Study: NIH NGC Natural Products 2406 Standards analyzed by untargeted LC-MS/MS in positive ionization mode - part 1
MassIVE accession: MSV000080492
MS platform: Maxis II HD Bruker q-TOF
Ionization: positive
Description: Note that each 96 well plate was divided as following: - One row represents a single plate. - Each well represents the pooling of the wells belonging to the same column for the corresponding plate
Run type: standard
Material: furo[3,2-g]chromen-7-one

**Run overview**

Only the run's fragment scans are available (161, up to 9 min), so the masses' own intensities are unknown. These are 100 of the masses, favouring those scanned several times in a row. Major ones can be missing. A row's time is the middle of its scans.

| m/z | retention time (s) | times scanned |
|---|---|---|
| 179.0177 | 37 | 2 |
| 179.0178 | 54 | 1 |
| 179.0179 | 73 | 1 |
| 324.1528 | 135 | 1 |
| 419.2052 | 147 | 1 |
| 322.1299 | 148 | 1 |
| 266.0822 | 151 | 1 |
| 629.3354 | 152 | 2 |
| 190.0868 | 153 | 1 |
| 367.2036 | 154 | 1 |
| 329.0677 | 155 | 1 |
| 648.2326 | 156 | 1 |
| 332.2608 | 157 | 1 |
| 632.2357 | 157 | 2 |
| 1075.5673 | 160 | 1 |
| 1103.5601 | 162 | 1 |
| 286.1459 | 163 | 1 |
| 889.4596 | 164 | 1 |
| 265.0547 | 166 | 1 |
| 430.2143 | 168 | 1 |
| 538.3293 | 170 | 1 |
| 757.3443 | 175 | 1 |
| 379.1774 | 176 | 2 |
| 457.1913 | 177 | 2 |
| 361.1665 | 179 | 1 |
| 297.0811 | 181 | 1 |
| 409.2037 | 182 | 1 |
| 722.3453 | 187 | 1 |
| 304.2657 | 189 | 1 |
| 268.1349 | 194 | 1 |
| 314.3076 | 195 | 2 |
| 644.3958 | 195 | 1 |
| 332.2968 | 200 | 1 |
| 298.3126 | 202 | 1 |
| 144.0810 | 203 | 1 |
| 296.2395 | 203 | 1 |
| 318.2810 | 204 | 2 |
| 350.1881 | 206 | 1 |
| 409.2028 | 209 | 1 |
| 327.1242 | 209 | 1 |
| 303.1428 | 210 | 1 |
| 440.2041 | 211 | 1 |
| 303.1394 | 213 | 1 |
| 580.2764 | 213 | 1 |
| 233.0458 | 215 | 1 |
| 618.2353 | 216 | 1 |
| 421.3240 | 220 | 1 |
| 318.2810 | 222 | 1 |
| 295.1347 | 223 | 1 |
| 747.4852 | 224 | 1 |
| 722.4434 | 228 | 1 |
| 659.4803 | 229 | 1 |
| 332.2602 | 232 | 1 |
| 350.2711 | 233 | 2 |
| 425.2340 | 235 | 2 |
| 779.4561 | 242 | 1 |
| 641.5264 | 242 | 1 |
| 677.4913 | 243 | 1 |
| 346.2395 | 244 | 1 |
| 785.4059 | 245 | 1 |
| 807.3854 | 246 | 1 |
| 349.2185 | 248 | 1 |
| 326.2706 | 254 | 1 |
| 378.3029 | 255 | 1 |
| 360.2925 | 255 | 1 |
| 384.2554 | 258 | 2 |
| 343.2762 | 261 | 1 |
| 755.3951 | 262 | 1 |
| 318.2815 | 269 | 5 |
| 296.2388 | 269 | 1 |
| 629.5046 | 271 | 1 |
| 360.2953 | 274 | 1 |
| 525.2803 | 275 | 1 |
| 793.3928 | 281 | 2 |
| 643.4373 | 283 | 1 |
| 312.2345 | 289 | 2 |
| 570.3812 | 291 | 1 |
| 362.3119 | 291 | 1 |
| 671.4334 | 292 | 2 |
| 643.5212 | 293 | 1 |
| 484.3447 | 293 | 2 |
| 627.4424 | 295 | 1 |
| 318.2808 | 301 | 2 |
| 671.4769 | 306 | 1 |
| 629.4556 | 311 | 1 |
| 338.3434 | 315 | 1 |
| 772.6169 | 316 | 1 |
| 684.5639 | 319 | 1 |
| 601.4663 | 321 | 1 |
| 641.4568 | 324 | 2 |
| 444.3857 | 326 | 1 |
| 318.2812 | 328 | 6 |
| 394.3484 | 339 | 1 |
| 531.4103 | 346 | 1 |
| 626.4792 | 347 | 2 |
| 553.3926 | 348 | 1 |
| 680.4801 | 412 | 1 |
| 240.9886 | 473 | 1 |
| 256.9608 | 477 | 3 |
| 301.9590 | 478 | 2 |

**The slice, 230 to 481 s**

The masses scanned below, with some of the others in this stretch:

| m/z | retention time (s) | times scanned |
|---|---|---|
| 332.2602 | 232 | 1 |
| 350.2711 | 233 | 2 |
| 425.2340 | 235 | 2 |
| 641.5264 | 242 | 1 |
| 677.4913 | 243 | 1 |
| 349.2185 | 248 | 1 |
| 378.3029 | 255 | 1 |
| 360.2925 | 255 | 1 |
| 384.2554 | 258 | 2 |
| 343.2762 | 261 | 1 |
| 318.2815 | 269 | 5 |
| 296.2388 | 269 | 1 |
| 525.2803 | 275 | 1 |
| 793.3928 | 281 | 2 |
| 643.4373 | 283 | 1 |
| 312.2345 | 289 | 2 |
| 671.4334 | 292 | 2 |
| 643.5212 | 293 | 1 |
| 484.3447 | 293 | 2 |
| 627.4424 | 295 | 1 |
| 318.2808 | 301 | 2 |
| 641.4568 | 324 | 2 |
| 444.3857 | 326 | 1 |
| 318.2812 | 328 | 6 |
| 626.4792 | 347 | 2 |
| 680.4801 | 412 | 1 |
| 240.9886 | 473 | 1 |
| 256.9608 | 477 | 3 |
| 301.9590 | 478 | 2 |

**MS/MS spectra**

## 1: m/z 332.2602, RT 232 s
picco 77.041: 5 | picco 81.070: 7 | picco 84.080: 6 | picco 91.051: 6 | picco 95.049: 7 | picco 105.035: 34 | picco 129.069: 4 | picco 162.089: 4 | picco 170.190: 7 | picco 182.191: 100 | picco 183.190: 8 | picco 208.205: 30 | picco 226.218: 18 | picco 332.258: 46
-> The ion is C21H34NO2+.
Peak formulas, by exact mass:
- 332.258: precursor
- 226.218: C14H28NO+ (C7H6O lost)
- 208.205: C14H26N+ (C7H8O2 lost)
- 182.191: C12H24N+ (C9H10O2 lost)
- 170.190: C11H24N+ (C10H10O2 lost)
- 129.069: C10H9+
- 105.035: C7H5O+
- 95.049: C6H7O+
- 84.080: C5H10N+
- 81.070: C6H9+

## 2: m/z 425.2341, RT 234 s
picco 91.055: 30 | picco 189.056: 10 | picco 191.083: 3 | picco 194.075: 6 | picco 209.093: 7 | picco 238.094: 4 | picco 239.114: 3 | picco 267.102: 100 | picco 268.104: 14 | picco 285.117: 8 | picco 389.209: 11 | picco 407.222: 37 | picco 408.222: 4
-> The ion is C26H33O5+.
Peak formulas, by exact mass:
- 407.222: C26H31O4+ (H2O lost)
- 389.209: C26H29O3+ (2 H2O lost)
- 267.102: C17H15O3+ (C9H18O2 lost)
- 189.056: C11H9O3+
- 91.055: C7H7+
Possible structures for C26H32O5 [M+H]+ (probability):
- 0.07 C=C(C)C(O)CCC(C)=CCc1c(OC)cc(CCc2ccccc2)c(C(=O)O)c1O
- 0.04 COc1cc(CCc2ccccc2)c(C(=O)O)c2c1CC(O)C(C)(CCC=C(C)C)O2
- 0.89 something else

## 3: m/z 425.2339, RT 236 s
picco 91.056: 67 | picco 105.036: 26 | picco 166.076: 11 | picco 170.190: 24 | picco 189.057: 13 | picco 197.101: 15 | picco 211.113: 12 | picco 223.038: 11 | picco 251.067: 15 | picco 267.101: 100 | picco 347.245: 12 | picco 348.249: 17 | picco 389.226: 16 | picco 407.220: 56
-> The ion is C26H33O5+. This scan alone may not settle the call.
Peak formulas, by exact mass:
- 407.220: C26H31O4+ (H2O lost)
- 267.101: C17H15O3+ (C9H18O2 lost)
- 251.067: C16H11O3+ (C10H22O2 lost)
- 211.113: C15H15O+
- 91.056: C7H7+

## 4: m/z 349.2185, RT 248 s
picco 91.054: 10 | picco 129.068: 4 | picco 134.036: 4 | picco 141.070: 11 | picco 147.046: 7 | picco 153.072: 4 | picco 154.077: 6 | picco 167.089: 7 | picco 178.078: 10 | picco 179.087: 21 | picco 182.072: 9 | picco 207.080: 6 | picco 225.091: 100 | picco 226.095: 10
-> The ion is C24H29O2+.
Peak formulas, by exact mass:
- 225.091: C15H13O2+ (C9H16 lost)
- 207.080: C15H11O+ (C9H18O lost)
- 179.087: C14H11+ (C10H18O2 lost)
- 153.072: C12H9+ (C12H20O2 lost)
- 141.070: C11H9+
- 91.054: C7H7+

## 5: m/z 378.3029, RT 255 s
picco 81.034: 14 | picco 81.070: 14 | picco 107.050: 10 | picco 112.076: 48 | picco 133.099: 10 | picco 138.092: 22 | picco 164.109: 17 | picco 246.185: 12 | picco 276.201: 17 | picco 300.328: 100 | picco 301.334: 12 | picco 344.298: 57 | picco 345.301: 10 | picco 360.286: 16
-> Best ion formula, uncertain: C23H40NO3+. This scan alone may not settle the call.

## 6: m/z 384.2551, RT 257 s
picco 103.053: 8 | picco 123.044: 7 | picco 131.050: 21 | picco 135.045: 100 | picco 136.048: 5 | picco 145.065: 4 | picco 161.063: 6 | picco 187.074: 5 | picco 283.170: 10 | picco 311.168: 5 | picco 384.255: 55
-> The ion is C24H34NO3+. Class: Benzodioxoles.
Peak formulas, by exact mass:
- 384.255: precursor
- 283.170: C19H23O2+ (C5H11NO lost)
- 187.074: C12H11O2+ (C12H23NO lost)
- 145.065: C10H9O+
- 135.045: C8H7O2+
- 131.050: C9H7O+
- 123.044: C7H7O2+
- 103.053: C8H7+

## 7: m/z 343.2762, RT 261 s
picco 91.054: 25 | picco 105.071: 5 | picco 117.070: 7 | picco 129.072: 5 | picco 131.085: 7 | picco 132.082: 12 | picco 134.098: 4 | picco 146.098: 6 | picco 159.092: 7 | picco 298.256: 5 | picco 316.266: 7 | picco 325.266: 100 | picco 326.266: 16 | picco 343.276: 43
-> Best ion formula, uncertain: C22H35N2O+.
Peak formulas, by exact mass:
- 343.276: precursor
- 325.266: C22H33N2+ (H2O lost)
- 316.266: C21H34NO+ (HCN lost)
- 298.256: C21H32N+ (CH3NO lost)
- 159.092: C10H11N2+ (C12H24O lost)
- 146.098: C10H12N+ (C12H23NO lost)
- 134.098: C9H12N+
- 132.082: C9H10N+
- 131.085: C10H11+
- 129.072: C10H9+
- 117.070: C9H9+
- 105.071: C8H9+
- 91.054: C7H7+

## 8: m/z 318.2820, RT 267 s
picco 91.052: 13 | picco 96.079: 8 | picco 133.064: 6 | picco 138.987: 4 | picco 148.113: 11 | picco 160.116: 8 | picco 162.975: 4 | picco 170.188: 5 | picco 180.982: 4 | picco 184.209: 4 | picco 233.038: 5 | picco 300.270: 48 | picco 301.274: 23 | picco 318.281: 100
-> Best ion formula, uncertain: C21H36NO+.
Peak formulas, by exact mass:
- 318.281: precursor
- 300.270: C21H34N+ (H2O lost)
- 170.188: C11H24N+ (C10H12O lost)
- 148.113: C10H14N+ (C11H22O lost)
- 133.064: C9H9O+ (C12H27N lost)
- 96.079: C6H10N+

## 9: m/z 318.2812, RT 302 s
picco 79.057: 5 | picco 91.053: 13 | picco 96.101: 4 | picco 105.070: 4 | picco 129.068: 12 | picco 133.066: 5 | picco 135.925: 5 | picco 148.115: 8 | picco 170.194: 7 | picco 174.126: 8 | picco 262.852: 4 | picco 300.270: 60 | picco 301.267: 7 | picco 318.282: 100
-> The ion is C21H36NO+.
Peak formulas, by exact mass:
- 318.282: precursor
- 300.270: C21H34N+ (H2O lost)
- 174.126: C12H16N+ (C9H20O lost)
- 133.066: C9H9O+ (C12H27N lost)
- 129.068: C10H9+
- 105.070: C8H9+
- 91.053: C7H7+

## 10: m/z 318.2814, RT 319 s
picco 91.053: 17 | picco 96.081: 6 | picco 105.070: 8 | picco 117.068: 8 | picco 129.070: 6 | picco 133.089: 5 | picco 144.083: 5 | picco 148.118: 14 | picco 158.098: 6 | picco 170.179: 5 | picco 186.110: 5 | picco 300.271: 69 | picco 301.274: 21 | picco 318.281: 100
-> Best ion formula, uncertain: C21H36NO+.
Peak formulas, by exact mass:
- 318.281: precursor
- 300.271: C21H34N+ (H2O lost)
- 158.098: C11H12N+
- 129.070: C10H9+
- 105.070: C8H9+
- 96.081: C6H10N+
- 91.053: C7H7+

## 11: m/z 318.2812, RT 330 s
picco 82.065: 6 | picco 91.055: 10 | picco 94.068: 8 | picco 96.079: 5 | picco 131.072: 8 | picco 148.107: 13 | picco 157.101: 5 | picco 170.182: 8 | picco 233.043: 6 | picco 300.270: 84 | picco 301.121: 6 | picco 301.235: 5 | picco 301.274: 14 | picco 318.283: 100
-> Best ion formula, uncertain: C21H36NO+.
Peak formulas, by exact mass:
- 318.283: precursor
- 300.270: C21H34N+ (H2O lost)
- 157.101: C12H13+
- 96.079: C6H10N+
- 91.055: C7H7+
- 82.065: C5H8N+

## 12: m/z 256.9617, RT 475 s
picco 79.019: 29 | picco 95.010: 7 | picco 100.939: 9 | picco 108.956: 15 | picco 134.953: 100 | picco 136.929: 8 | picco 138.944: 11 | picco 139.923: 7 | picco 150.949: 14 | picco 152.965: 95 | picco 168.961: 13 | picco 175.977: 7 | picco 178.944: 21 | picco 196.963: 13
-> Reads as inorganic or metal-containing ion.

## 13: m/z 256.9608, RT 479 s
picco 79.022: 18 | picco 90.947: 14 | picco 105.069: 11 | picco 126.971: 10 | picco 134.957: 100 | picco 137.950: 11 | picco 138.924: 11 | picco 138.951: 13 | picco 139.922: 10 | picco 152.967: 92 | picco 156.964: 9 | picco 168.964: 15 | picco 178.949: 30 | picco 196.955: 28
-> Reads as inorganic or metal-containing ion.

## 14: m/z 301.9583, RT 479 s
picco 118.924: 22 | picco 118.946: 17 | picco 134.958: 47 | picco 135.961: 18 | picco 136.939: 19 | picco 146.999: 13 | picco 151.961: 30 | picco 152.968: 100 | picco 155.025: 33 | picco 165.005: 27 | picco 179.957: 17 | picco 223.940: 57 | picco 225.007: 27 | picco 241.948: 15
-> Reads as inorganic or metal-containing ion. This scan alone may not settle the call.

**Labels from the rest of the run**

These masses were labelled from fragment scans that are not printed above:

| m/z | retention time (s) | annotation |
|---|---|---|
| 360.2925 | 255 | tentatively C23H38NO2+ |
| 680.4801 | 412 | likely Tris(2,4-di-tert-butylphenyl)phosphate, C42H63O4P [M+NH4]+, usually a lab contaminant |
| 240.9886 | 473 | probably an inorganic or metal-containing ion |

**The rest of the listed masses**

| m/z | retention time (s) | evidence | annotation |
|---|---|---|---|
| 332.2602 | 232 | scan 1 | C21H34NO2+ |
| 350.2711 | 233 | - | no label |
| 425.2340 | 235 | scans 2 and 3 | C26H33O5+ |
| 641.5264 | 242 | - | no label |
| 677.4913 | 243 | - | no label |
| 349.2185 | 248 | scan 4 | C24H29O2+ |
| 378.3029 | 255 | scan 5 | tentatively C23H40NO3+ |
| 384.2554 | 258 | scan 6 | C24H34NO3+ |
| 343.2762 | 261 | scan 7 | tentatively C22H35N2O+ |
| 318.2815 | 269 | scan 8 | tentatively C21H36NO+ |
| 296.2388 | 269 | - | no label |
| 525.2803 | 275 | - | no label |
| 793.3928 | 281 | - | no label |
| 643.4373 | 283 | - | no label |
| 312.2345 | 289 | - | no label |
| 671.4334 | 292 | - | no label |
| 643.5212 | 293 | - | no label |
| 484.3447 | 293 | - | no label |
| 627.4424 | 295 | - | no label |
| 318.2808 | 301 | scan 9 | C21H36NO+ |
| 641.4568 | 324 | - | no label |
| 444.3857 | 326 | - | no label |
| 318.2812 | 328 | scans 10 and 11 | tentatively C21H36NO+ |
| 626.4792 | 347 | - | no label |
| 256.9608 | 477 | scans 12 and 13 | probably an inorganic or metal-containing ion |
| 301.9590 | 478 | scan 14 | probably an inorganic or metal-containing ion |